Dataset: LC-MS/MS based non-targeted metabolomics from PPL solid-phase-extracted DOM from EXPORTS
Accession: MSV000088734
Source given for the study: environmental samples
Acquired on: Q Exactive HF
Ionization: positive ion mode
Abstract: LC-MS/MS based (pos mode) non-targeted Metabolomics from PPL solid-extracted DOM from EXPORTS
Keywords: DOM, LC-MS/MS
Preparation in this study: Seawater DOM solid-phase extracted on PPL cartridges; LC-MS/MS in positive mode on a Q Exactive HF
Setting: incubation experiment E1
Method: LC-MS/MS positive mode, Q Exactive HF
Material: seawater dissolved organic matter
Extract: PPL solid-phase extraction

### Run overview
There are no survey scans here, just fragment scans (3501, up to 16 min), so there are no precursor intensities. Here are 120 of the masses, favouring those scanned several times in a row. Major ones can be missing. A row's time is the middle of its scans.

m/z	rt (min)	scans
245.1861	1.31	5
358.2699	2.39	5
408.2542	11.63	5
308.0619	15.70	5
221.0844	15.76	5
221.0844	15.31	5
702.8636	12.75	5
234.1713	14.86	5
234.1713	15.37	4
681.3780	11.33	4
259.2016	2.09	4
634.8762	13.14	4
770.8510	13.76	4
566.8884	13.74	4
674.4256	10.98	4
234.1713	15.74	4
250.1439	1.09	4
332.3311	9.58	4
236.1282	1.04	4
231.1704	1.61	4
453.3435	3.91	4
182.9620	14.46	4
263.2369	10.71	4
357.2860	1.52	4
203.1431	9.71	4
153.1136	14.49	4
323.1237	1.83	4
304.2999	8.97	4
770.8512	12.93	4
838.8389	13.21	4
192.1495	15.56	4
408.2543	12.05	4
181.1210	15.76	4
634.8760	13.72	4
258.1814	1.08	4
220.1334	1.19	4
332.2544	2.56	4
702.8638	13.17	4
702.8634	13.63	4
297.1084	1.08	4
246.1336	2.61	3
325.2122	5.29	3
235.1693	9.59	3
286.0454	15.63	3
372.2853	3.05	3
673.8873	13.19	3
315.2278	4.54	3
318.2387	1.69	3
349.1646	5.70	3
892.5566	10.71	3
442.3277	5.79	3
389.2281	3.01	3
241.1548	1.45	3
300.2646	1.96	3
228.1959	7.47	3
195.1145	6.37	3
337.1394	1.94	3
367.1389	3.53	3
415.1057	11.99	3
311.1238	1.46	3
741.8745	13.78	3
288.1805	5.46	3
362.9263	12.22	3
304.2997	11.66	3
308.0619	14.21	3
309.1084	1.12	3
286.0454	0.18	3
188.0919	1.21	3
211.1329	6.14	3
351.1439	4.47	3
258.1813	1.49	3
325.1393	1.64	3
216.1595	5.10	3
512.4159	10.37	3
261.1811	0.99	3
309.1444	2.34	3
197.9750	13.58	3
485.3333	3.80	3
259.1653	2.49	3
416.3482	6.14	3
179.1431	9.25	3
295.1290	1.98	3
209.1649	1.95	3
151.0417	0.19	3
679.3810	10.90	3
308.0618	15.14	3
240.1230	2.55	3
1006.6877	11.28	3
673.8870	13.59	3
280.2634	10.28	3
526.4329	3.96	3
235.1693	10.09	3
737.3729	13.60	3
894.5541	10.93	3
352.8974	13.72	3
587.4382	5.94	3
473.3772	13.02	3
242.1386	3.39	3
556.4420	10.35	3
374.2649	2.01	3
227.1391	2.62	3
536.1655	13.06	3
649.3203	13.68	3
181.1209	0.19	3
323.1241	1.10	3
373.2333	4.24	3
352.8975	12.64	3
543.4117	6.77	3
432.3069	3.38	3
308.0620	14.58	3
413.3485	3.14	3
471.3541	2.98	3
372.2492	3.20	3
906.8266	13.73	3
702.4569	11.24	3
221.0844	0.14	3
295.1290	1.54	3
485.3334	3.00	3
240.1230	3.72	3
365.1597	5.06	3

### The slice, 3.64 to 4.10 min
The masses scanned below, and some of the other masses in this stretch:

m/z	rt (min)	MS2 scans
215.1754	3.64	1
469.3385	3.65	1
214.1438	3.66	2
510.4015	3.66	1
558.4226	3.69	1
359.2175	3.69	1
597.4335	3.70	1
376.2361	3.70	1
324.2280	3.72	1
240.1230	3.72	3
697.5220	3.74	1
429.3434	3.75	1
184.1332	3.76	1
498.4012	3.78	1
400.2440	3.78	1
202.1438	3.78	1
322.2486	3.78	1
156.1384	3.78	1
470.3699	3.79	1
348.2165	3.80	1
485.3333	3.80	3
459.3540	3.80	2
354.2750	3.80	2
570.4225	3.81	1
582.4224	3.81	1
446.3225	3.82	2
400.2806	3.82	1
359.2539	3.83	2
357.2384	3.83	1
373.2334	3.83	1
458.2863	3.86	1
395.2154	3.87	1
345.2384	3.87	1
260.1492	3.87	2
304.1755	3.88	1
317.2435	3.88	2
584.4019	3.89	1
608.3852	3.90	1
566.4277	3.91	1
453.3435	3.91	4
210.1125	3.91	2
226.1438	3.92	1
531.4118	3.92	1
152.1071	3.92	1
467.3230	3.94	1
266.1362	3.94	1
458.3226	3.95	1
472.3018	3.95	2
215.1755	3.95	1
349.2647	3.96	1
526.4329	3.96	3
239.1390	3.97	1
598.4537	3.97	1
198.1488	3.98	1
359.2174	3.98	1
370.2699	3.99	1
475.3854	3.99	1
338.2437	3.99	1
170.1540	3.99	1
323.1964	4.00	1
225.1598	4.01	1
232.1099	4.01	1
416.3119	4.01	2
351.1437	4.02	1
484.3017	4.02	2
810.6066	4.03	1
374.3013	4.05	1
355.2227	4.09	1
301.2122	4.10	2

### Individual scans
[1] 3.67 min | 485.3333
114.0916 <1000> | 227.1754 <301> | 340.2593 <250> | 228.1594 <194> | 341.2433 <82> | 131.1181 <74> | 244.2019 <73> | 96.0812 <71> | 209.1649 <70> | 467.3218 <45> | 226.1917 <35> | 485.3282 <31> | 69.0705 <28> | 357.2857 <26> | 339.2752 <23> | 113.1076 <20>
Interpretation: The ion is C24H45N4O6+.
Peak formulas, by exact mass: m/z 340.2593 C18H34N3O3+; m/z 244.2019 C12H26N3O2+; m/z 228.1594 C12H22NO3+; m/z 227.1754 C12H23N2O2+; m/z 209.1649 C12H21N2O+; m/z 131.1181 C6H15N2O+; m/z 114.0916 C6H12NO+; m/z 96.0812 C6H10N+

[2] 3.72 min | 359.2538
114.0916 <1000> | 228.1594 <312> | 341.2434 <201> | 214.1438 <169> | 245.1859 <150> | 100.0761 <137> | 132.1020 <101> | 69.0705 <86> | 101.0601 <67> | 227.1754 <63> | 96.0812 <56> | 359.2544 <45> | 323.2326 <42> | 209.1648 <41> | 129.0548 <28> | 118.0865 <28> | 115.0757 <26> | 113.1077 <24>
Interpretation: C18H35N2O5+; most likely C18H34N2O5 as [M+H]+. No structure assigned. Likely class: Fatty Acyls.
Possible structures for C18H34N2O5 [M+H]+ (probability): O=C(O)CCCCCNC(=O)CCCCCNC(=O)CCCCCO (in silico) 11%; none of these 89%
Peak formulas, by exact mass: m/z 359.2544 precursor; m/z 341.2434 C18H33N2O4+ (loss of H2O); m/z 245.1859 C12H25N2O3+; m/z 228.1594 C12H22NO3+; m/z 227.1754 C12H23N2O2+; m/z 214.1438 C11H20NO3+; m/z 209.1648 C12H21N2O+; m/z 132.1020 C6H14NO2+; m/z 114.0916 C6H12NO+; m/z 101.0601 C5H9O2+; m/z 100.0761 C5H10NO+; m/z 96.0812 C6H10N+; m/z 69.0705 C5H9+

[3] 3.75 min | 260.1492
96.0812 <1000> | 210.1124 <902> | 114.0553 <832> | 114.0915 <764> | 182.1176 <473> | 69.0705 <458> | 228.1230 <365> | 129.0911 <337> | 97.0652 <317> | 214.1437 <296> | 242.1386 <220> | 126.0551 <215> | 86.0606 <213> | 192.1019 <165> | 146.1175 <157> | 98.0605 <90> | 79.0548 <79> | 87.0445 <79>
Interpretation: C12H22NO5+; most likely C12H21NO5 as [M+H]+. No structure assigned. Likely class: Fatty Acyls.
Possible structures for C12H21NO5 [M+H]+ (probability): COC(=O)CCCCCNC(=O)CCCC(=O)O (in silico) 15%; 6-(5-carboxypentylamino)-6-oxohexanoic acid, O=C(O)CCCCCNC(=O)CCCCC(=O)O 5%; none of these 80%
Peak formulas, by exact mass: m/z 242.1386 C12H20NO4+ (loss of H2O); m/z 228.1230 C11H18NO4+ (loss of CH4O); m/z 214.1437 C11H20NO3+ (loss of CH2O2); m/z 210.1124 C11H16NO3+; m/z 192.1019 C11H14NO2+; m/z 182.1176 C10H16NO2+ (loss of C2H6O3); m/z 146.1175 C7H16NO2+; m/z 129.0911 C7H13O2+; m/z 126.0551 C6H8NO2+; m/z 114.0915 C6H12NO+; m/z 114.0553 C5H8NO2+; m/z 98.0605 C5H8NO+; m/z 97.0652 C6H9O+; m/z 96.0812 C6H10N+; m/z 87.0445 C4H7O2+; m/z 86.0606 C4H8NO+; m/z 79.0548 C6H7+; m/z 69.0705 C5H9+

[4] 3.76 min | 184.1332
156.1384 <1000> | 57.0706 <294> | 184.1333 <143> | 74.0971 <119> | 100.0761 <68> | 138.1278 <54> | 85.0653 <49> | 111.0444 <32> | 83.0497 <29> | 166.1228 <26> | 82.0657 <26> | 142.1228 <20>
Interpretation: The ion is C10H18NO2+.
Peak formulas, by exact mass: m/z 184.1333 precursor; m/z 156.1384 C9H18NO+ (loss of CO); m/z 138.1278 C9H16N+ (loss of CH2O2); m/z 100.0761 C5H10NO+ (loss of C5H8O); m/z 85.0653 C5H9O+ (loss of C5H9NO); m/z 74.0971 C4H12N+; m/z 57.0706 C4H9+

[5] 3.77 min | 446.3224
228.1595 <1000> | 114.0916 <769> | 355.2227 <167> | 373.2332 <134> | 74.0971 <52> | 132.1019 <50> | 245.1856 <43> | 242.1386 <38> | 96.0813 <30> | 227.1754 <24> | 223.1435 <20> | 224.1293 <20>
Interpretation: C22H44N3O6+; most likely C22H40N2O6 as [M+NH4]+. No structure assigned. Likely class: Fatty Acyls.
Possible structures for C22H40N2O6 [M+NH4]+ (probability): CC(C)(C)OC(=O)CCCCC(=O)NCCCCCC(=O)NCCCCCC(=O)O (in silico) 14%; none of these 86%
Peak formulas, by exact mass: m/z 373.2332 C18H33N2O6+ (loss of C4H11N); m/z 245.1856 C12H25N2O3+; m/z 228.1595 C12H22NO3+; m/z 132.1019 C6H14NO2+; m/z 114.0916 C6H12NO+; m/z 74.0971 C4H12N+

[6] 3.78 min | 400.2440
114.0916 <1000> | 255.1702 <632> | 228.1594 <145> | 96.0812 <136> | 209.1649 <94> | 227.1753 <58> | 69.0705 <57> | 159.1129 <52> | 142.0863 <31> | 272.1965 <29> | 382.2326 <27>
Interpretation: The ion is C19H34N3O6+. This ion alone may not settle the call.
Peak formulas, by exact mass: m/z 255.1702 C13H23N2O3+; m/z 228.1594 C12H22NO3+; m/z 227.1753 C12H23N2O2+; m/z 209.1649 C12H21N2O+; m/z 159.1129 C7H15N2O2+; m/z 114.0916 C6H12NO+; m/z 96.0812 C6H10N+; m/z 69.0705 C5H9+

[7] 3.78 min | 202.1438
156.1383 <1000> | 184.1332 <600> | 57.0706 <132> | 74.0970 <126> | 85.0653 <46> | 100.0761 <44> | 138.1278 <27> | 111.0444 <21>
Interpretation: C10H20NO3+; most likely C10H19NO3 as [M+H]+. No structure assigned. Likely class: Fatty Acyls.
Peak formulas, by exact mass: m/z 184.1332 C10H18NO2+ (loss of H2O); m/z 156.1383 C9H18NO+ (loss of CH2O2); m/z 100.0761 C5H10NO+; m/z 85.0653 C5H9O+; m/z 74.0970 C4H12N+; m/z 57.0706 C4H9+

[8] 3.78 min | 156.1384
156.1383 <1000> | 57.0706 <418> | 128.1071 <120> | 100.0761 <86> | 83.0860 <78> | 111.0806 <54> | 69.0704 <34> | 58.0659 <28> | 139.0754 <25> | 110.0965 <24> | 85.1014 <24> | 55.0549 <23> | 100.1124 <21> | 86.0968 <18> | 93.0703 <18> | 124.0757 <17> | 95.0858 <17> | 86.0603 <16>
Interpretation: C9H18NO+; most likely C9H17NO as [M+H]+. No structure assigned.
Peak formulas, by exact mass: m/z 156.1383 precursor; m/z 128.1071 C7H14NO+ (loss of C2H4); m/z 111.0806 C7H11O+ (loss of C2H7N); m/z 110.0965 C7H12N+ (loss of C2H6O); m/z 100.1124 C6H14N+ (loss of C3H4O); m/z 100.0761 C5H10NO+ (loss of C4H8); m/z 95.0858 C7H11+ (loss of C2H7NO); m/z 93.0703 C7H9+; m/z 86.0968 C5H12N+ (loss of C4H6O); m/z 85.1014 C6H13+ (loss of C3H5NO); m/z 83.0860 C6H11+ (loss of C3H7NO); m/z 69.0704 C5H9+ (loss of C4H9NO); m/z 58.0659 C3H8N+ (loss of C6H10O); m/z 57.0706 C4H9+ (loss of C5H9NO); m/z 55.0549 C4H7+

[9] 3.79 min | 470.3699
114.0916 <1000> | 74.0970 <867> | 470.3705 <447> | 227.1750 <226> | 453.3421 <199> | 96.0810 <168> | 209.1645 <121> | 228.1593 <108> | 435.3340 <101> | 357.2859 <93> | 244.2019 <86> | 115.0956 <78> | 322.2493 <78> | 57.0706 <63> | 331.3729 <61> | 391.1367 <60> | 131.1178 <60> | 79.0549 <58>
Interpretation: C24H48N5O4+; most likely C24H47N5O4 as [M+H]+. No structure assigned.
Possible structures for C24H47N5O4 [M+H]+ (probability): NCCCCCC(=O)NCCCCCC(=O)NCCCCCC(=O)NCCCCCC(N)=O (in silico) 15%; none of these 85%
Peak formulas, by exact mass: m/z 470.3705 precursor; m/z 435.3340 C24H43N4O3+ (loss of H2O + NH3); m/z 322.2493 C18H32N3O2+; m/z 244.2019 C12H26N3O2+; m/z 228.1593 C12H22NO3+; m/z 209.1645 C12H21N2O+; m/z 131.1178 C6H15N2O+; m/z 114.0916 C6H12NO+; m/z 96.0810 C6H10N+; m/z 79.0549 C6H7+; m/z 74.0970 C4H12N+; m/z 57.0706 C4H9+

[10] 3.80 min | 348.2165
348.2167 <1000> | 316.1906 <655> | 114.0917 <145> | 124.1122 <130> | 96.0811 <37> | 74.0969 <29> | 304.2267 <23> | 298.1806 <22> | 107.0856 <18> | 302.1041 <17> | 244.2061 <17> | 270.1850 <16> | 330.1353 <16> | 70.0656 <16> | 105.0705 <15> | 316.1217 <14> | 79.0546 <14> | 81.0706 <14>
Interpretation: C20H30NO4+; most likely C20H29NO4 as [M+H]+. No structure assigned.
Peak formulas, by exact mass: m/z 348.2167 precursor; m/z 316.1906 C19H26NO3+ (loss of CH4O); m/z 124.1122 C8H14N+; m/z 114.0917 C6H12NO+; m/z 96.0811 C6H10N+; m/z 74.0969 C4H12N+

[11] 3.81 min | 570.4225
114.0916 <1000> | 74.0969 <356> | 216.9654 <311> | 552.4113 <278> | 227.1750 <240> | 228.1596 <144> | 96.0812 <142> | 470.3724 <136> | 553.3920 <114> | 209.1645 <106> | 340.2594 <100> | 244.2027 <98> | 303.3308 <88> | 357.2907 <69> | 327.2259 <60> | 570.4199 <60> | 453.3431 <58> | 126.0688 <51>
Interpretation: Low-mass fragments fit 114.0916 C6H12NO+, 96.0812 C6H10N+, 74.0969 C4H12N+. No confident formula. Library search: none.

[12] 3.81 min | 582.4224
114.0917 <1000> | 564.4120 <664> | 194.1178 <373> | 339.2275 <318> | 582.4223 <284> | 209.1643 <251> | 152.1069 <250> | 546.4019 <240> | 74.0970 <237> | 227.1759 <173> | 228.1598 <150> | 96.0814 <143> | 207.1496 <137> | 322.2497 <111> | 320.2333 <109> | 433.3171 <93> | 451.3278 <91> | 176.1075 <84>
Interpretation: Ion formula probably C30H56N5O6+.
Peak formulas, by exact mass: m/z 582.4223 precursor; m/z 564.4120 C30H54N5O5+ (loss of H2O); m/z 546.4019 C30H52N5O4+ (loss of 2 H2O); m/z 451.3278 C24H43N4O4+; m/z 339.2275 C16H29N5O3+•; m/z 322.2497 C18H32N3O2+; m/z 320.2333 C18H30N3O2+; m/z 228.1598 C12H22NO3+; m/z 227.1759 C12H23N2O2+; m/z 209.1643 C10H19N5+•; m/z 207.1496 C12H19N2O+; m/z 194.1178 C11H16NO2+; m/z 176.1075 C11H14NO+; m/z 152.1069 C9H14NO+; m/z 114.0917 C6H12NO+; m/z 96.0814 C6H10N+; m/z 74.0970 C4H12N+

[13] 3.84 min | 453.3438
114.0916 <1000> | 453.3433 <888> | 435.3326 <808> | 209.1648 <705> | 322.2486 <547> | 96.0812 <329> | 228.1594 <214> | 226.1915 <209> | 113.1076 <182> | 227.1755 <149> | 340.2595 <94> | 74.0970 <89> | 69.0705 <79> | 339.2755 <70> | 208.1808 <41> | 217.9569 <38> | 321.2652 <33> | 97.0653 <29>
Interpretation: The ion is C24H45N4O4+. Likely class: Lactams.
Peak formulas, by exact mass: m/z 453.3433 precursor; m/z 340.2595 C18H34N3O3+; m/z 339.2755 C18H35N4O2+; m/z 228.1594 C12H22NO3+; m/z 227.1755 C12H23N2O2+; m/z 226.1915 C12H24N3O+; m/z 209.1648 C12H21N2O+; m/z 208.1808 C12H22N3+; m/z 114.0916 C6H12NO+; m/z 113.1076 C6H13N2+; m/z 96.0812 C6H10N+; m/z 74.0970 C4H12N+; m/z 69.0705 C5H9+

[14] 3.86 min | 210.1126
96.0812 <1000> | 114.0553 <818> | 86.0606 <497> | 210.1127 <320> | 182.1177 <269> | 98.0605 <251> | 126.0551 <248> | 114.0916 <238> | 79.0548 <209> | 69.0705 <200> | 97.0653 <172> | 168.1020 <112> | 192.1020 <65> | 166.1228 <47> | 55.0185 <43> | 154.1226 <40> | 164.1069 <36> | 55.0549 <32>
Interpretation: The ion is C11H16NO3+.
Peak formulas, by exact mass: m/z 210.1127 precursor; m/z 192.1020 C11H14NO2+ (loss of H2O); m/z 182.1177 C10H16NO2+ (loss of CO); m/z 168.1020 C9H14NO2+ (loss of C2H2O); m/z 166.1228 C10H16NO+ (loss of CO2); m/z 154.1226 C9H16NO+ (loss of C2O2); m/z 126.0551 C6H8NO2+ (loss of C5H8O); m/z 114.0916 C6H12NO+ (loss of C5H4O2); m/z 114.0553 C5H8NO2+ (loss of C6H8O); m/z 98.0605 C5H8NO+; m/z 97.0653 C6H9O+; m/z 96.0812 C6H10N+; m/z 86.0606 C4H8NO+; m/z 79.0548 C6H7+; m/z 69.0705 C5H9+; m/z 55.0185 C3H3O+

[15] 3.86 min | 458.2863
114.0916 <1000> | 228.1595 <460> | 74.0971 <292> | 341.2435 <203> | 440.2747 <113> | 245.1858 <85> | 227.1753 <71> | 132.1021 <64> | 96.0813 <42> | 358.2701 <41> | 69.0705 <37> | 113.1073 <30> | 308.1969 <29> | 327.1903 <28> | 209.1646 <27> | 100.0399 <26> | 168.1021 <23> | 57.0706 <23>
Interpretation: C22H40N3O7+ fits the precursor's mass; [M+H]+ of C22H39N3O7. Structure not assigned.
Peak formulas, by exact mass: m/z 358.2701 C18H36N3O4+; m/z 341.2435 C18H33N2O4+; m/z 245.1858 C12H25N2O3+; m/z 228.1595 C12H22NO3+; m/z 227.1753 C12H23N2O2+; m/z 132.1021 C6H14NO2+; m/z 114.0916 C6H12NO+; m/z 96.0813 C6H10N+; m/z 74.0971 C4H12N+

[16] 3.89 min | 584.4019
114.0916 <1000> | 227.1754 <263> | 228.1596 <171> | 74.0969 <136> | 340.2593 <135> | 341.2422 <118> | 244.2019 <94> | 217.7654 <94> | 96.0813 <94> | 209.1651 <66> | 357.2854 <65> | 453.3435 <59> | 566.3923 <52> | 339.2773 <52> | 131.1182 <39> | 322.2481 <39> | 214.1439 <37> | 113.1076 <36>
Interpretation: C29H54N5O7+; most likely C29H53N5O7 as [M+H]+. No structure assigned.
Possible structures for C29H53N5O7 [M+H]+ (probability): NC(=O)CCCCCNC(=O)CCCCCNC(=O)CCCCCNC(=O)CCCCCNC(=O)CCCC(=O)O (in silico) 19%; none of these 81%
Peak formulas, by exact mass: m/z 566.3923 C29H52N5O6+ (loss of H2O); m/z 453.3435 C24H45N4O4+; m/z 341.2422 C16H31N5O3+•; m/z 244.2019 C12H26N3O2+; m/z 228.1596 C12H22NO3+; m/z 227.1754 C12H23N2O2+; m/z 209.1651 C12H21N2O+; m/z 114.0916 C6H12NO+; m/z 96.0813 C6H10N+; m/z 74.0969 C4H12N+

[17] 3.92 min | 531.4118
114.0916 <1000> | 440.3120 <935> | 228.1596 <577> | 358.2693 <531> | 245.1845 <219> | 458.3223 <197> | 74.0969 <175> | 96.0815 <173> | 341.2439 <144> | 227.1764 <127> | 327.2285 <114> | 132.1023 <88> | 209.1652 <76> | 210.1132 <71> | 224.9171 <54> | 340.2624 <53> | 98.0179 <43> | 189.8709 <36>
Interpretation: C27H55N4O6+; most likely C27H51N3O6 as [M+NH4]+. No structure assigned. Likely class: Fatty Acyls.
Peak formulas, by exact mass: m/z 341.2439 C18H33N2O4+; m/z 327.2285 C17H31N2O4+; m/z 228.1596 C12H22NO3+; m/z 227.1764 C12H23N2O2+; m/z 210.1132 C11H16NO3+; m/z 209.1652 C12H21N2O+; m/z 132.1023 C6H14NO2+; m/z 114.0916 C6H12NO+; m/z 96.0815 C6H10N+; m/z 74.0969 C4H12N+

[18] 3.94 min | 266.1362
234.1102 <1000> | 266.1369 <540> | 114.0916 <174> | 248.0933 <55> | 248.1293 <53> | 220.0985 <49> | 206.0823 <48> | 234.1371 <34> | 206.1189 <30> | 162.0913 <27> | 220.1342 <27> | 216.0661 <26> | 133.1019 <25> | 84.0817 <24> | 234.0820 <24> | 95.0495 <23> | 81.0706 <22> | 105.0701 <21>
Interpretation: Ion formula probably C12H21NNaO4+.
Peak formulas, by exact mass: m/z 266.1369 precursor; m/z 234.1102 C11H17NNaO3+ (loss of CH4O); m/z 114.0916 C6H12NO+

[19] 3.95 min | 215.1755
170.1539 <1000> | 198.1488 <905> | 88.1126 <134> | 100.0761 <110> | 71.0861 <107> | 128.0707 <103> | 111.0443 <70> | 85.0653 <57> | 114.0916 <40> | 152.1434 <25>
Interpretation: The ion is C11H23N2O2+. Likely class: Fatty Acyls.
Peak formulas, by exact mass: m/z 198.1488 C11H20NO2+ (loss of NH3); m/z 170.1539 C10H20NO+ (loss of CH3NO); m/z 128.0707 C6H10NO2+ (loss of C5H13N); m/z 114.0916 C6H12NO+; m/z 111.0443 C6H7O2+; m/z 100.0761 C5H10NO+; m/z 88.1126 C5H14N+; m/z 85.0653 C5H9O+; m/z 71.0861 C5H11+

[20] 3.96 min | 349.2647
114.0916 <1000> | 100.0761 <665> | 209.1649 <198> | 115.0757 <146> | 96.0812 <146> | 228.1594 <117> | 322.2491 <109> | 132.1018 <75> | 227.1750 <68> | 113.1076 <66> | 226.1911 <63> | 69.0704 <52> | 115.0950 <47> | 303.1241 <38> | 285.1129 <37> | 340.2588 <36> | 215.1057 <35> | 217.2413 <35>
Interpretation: Low-mass fragments fit 132.1018 C6H14NO2+, 115.0757 C6H11O2+, 114.0916 C6H12NO+, 113.1076 C6H13N2+, 100.0761 C5H10NO+, 96.0812 C6H10N+, 69.0704 C5H9+. No confident formula. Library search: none.

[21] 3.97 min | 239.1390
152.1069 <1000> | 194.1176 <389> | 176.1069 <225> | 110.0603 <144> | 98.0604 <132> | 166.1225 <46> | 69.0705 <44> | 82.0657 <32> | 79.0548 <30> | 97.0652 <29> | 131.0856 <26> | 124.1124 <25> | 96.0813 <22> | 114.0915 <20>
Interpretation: The ion is C12H19N2O3+.
Peak formulas, by exact mass: m/z 194.1176 C11H16NO2+ (loss of CH3NO); m/z 176.1069 C11H14NO+ (loss of CH5NO2); m/z 166.1225 C10H16NO+ (loss of C2H3NO2); m/z 152.1069 C9H14NO+ (loss of C3H5NO2); m/z 110.0603 C6H8NO+; m/z 98.0604 C5H8NO+; m/z 69.0705 C5H9+

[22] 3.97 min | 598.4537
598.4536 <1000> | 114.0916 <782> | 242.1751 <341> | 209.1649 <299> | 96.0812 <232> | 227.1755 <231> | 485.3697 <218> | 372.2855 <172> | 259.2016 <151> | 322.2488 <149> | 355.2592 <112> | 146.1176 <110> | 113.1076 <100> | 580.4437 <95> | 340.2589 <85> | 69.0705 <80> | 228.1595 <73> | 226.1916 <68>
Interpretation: C31H60N5O6+; most likely C31H59N5O6 as [M+H]+. No structure assigned.
Possible structures for C31H59N5O6 [M+H]+ (probability): COC(=O)CCCCCNC(=O)CCCCCNC(=O)CCCCCNC(=O)CCCCCNC(=O)CCCCCN (in silico) 18%; none of these 82%
Peak formulas, by exact mass: m/z 598.4536 precursor; m/z 580.4437 C31H58N5O5+ (loss of H2O); m/z 485.3697 C25H49N4O5+; m/z 355.2592 C19H35N2O4+; m/z 322.2488 C18H32N3O2+; m/z 259.2016 C13H27N2O3+; m/z 242.1751 C13H24NO3+; m/z 228.1595 C12H22NO3+; m/z 227.1755 C12H23N2O2+; m/z 226.1916 C12H24N3O+; m/z 209.1649 C12H21N2O+; m/z 146.1176 C7H16NO2+; m/z 114.0916 C6H12NO+; m/z 113.1076 C6H13N2+; m/z 96.0812 C6H10N+; m/z 69.0705 C5H9+

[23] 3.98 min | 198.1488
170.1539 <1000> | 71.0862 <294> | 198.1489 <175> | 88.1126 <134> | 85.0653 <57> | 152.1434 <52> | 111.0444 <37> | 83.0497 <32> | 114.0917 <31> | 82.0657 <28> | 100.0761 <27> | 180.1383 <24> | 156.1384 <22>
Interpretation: The ion is C11H20NO2+.
Peak formulas, by exact mass: m/z 198.1489 precursor; m/z 170.1539 C10H20NO+ (loss of CO); m/z 152.1434 C10H18N+ (loss of CH2O2); m/z 88.1126 C5H14N+; m/z 85.0653 C5H9O+; m/z 71.0862 C5H11+

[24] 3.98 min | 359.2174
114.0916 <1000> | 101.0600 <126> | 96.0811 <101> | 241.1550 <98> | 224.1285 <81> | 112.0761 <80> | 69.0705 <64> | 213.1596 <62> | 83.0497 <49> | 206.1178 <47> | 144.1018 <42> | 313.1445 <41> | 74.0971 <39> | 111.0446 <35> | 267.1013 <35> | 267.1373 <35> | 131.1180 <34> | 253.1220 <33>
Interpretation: C17H31N2O6+; most likely C17H30N2O6 as [M+H]+. No structure assigned.
Peak formulas, by exact mass: m/z 241.1550 C12H21N2O3+; m/z 224.1285 C12H18NO3+; m/z 213.1596 C11H21N2O2+; m/z 144.1018 C7H14NO2+; m/z 114.0916 C6H12NO+; m/z 112.0761 C6H10NO+; m/z 101.0600 C5H9O2+; m/z 96.0811 C6H10N+; m/z 83.0497 C5H7O+; m/z 69.0705 C5H9+

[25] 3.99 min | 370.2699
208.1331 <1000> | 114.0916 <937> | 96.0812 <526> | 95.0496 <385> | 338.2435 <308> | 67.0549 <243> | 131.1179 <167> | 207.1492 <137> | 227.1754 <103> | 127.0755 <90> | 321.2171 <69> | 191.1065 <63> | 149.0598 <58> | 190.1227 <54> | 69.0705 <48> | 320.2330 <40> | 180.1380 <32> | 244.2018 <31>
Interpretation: C19H36N3O4+; most likely C19H35N3O4 as [M+H]+. No structure assigned.
Peak formulas, by exact mass: m/z 321.2171 C18H29N2O3+; m/z 227.1754 C12H23N2O2+; m/z 208.1331 C12H18NO2+; m/z 207.1492 C12H19N2O+; m/z 191.1065 C12H15O2+; m/z 190.1227 C12H16NO+; m/z 149.0598 C9H9O2+; m/z 131.1179 C6H15N2O+; m/z 127.0755 C7H11O2+; m/z 114.0916 C6H12NO+; m/z 96.0812 C6H10N+; m/z 95.0496 C6H7O+; m/z 69.0705 C5H9+; m/z 67.0549 C5H7+

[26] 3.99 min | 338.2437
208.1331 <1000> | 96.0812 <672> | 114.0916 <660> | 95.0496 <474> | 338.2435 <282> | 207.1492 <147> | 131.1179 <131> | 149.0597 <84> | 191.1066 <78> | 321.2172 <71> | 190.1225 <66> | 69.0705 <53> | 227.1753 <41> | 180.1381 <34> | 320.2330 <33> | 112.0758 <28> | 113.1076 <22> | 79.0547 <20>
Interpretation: The ion is C18H32N3O3+.
Peak formulas, by exact mass: m/z 338.2435 precursor; m/z 321.2172 C18H29N2O3+ (loss of NH3); m/z 227.1753 C12H23N2O2+; m/z 208.1331 C12H18NO2+; m/z 207.1492 C12H19N2O+; m/z 191.1066 C12H15O2+; m/z 190.1225 C12H16NO+; m/z 149.0597 C9H9O2+; m/z 131.1179 C6H15N2O+; m/z 114.0916 C6H12NO+; m/z 96.0812 C6H10N+; m/z 95.0496 C6H7O+; m/z 69.0705 C5H9+

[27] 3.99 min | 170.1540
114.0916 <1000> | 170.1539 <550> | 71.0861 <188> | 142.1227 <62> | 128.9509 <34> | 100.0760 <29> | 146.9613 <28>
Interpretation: The ion is C10H20NO+. May be an in-source fragment.
Peak formulas, by exact mass: m/z 170.1539 precursor; m/z 142.1227 C8H16NO+ (loss of C2H4); m/z 114.0916 C6H12NO+ (loss of C4H8); m/z 71.0861 C5H11+ (loss of C5H9NO)

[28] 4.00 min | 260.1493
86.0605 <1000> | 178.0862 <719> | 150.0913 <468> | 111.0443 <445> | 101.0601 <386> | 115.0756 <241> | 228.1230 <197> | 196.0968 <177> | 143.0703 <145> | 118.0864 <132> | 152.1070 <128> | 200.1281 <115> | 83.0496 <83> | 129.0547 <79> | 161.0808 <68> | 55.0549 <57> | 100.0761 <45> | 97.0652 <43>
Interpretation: The ion is C12H22NO5+.
Peak formulas, by exact mass: m/z 228.1230 C11H18NO4+ (loss of CH4O); m/z 200.1281 C10H18NO3+ (loss of C2H4O2); m/z 196.0968 C10H14NO3+; m/z 178.0862 C10H12NO2+; m/z 161.0808 C7H13O4+ (loss of C5H9NO); m/z 152.1070 C9H14NO+; m/z 150.0913 C9H12NO+; m/z 143.0703 C7H11O3+; m/z 129.0547 C6H9O3+; m/z 118.0864 C5H12NO2+; m/z 115.0756 C6H11O2+; m/z 111.0443 C6H7O2+; m/z 101.0601 C5H9O2+; m/z 100.0761 C5H10NO+; m/z 97.0652 C6H9O+; m/z 86.0605 C4H8NO+; m/z 83.0496 C5H7O+; m/z 55.0549 C4H7+

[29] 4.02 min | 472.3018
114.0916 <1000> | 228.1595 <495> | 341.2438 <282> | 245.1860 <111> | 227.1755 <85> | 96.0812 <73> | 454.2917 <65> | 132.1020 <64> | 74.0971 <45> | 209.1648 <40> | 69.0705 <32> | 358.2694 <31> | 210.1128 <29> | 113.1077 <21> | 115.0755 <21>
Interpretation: C23H42N3O7+; most likely C23H41N3O7 as [M+H]+. No structure assigned.
Peak formulas, by exact mass: m/z 454.2917 C23H40N3O6+ (loss of H2O); m/z 341.2438 C18H33N2O4+; m/z 245.1860 C12H25N2O3+; m/z 228.1595 C12H22NO3+; m/z 227.1755 C12H23N2O2+; m/z 132.1020 C6H14NO2+; m/z 114.0916 C6H12NO+; m/z 96.0812 C6H10N+; m/z 74.0971 C4H12N+

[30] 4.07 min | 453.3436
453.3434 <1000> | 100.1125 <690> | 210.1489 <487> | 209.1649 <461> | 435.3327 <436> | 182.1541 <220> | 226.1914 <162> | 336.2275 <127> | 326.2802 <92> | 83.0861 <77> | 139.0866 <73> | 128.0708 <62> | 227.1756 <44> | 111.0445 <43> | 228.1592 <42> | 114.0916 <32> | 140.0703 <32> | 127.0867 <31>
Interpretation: The ion is C24H45N4O4+. Likely class: Lactams.
Peak formulas, by exact mass: m/z 453.3434 precursor; m/z 326.2802 C18H36N3O2+; m/z 228.1592 C12H22NO3+; m/z 227.1756 C12H23N2O2+; m/z 226.1914 C12H24N3O+; m/z 210.1489 C12H20NO2+; m/z 209.1649 C12H21N2O+; m/z 182.1541 C11H20NO+; m/z 140.0703 C7H10NO2+; m/z 139.0866 C7H11N2O+; m/z 128.0708 C6H10NO2+; m/z 127.0867 C6H11N2O+; m/z 114.0916 C6H12NO+; m/z 111.0445 C6H7O2+; m/z 100.1125 C6H14N+; m/z 83.0861 C6H11+

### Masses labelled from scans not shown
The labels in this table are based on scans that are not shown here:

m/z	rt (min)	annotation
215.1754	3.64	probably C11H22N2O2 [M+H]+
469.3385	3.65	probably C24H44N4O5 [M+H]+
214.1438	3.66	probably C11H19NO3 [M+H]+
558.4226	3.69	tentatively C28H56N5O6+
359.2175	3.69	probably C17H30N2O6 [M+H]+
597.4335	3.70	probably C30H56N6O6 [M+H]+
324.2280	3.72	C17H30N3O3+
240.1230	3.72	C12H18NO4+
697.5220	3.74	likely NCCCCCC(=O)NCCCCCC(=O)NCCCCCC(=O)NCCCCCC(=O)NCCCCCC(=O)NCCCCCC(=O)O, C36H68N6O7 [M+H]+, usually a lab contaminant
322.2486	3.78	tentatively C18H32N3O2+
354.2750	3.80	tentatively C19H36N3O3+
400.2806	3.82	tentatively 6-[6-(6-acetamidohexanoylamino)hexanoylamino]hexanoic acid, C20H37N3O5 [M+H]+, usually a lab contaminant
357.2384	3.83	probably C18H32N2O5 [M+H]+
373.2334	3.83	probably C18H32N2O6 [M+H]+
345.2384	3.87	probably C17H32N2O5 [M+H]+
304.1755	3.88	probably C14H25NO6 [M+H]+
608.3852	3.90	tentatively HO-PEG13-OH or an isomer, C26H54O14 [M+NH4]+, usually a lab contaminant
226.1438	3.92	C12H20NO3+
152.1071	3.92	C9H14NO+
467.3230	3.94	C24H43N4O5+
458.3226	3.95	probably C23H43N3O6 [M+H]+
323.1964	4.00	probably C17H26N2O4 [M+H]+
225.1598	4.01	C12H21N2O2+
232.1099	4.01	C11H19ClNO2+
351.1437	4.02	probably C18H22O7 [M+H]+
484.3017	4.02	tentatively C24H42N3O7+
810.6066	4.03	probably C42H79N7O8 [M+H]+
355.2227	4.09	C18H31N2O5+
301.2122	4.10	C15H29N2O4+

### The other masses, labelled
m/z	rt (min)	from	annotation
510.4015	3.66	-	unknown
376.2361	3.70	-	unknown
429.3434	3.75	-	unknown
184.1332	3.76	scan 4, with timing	probably [M+H-H2O]+ of the molecule that gives 202.1438 (C10H19NO3)
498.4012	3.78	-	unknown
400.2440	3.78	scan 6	probably C19H34N3O6+
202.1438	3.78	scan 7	probably C10H19NO3 [M+H]+
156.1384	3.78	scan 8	probably C9H17NO [M+H]+
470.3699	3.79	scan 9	probably C24H47N5O4 [M+H]+
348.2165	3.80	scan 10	probably C20H29NO4 [M+H]+
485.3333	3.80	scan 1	C24H45N4O6+
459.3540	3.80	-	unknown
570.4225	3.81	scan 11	unknown
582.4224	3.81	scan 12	tentatively C30H56N5O6+
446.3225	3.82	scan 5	probably C22H40N2O6 [M+NH4]+
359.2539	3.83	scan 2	probably C18H34N2O5 [M+H]+
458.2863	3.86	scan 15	probably C22H39N3O7 [M+H]+
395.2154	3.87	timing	probably [M+Na]+ of the molecule that gives 373.2334 (C18H32N2O6)
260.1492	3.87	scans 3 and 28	probably C12H21NO5 [M+H]+
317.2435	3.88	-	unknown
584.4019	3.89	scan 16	probably C29H53N5O7 [M+H]+
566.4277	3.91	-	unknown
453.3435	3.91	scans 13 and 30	C24H45N4O4+
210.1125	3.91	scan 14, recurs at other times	C11H16NO3+ (perhaps background, or a peak's tail)
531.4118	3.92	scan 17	probably C27H51N3O6 [M+NH4]+
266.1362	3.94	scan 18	tentatively C12H21NNaO4+
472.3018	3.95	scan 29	probably C23H41N3O7 [M+H]+
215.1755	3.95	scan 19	C11H23N2O2+
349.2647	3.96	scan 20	unknown
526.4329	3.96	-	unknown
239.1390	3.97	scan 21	C12H19N2O3+
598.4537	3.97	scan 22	probably C31H59N5O6 [M+H]+
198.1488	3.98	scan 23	C11H20NO2+
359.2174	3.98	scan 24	probably C17H30N2O6 [M+H]+
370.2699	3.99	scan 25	probably C19H35N3O4 [M+H]+
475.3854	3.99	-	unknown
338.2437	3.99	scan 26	C18H32N3O3+
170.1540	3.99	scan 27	C10H20NO+
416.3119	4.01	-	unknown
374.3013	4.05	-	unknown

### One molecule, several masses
- At 3.78 min, 2 masses probably come from one molecule, C10H19NO3: 202.1438 [M+H]+ and 184.1332 [M+H-H2O]+.
- At 3.83 min, 2 masses probably come from one molecule, C18H32N2O6: 373.2334 [M+H]+ and 395.2154 [M+Na]+.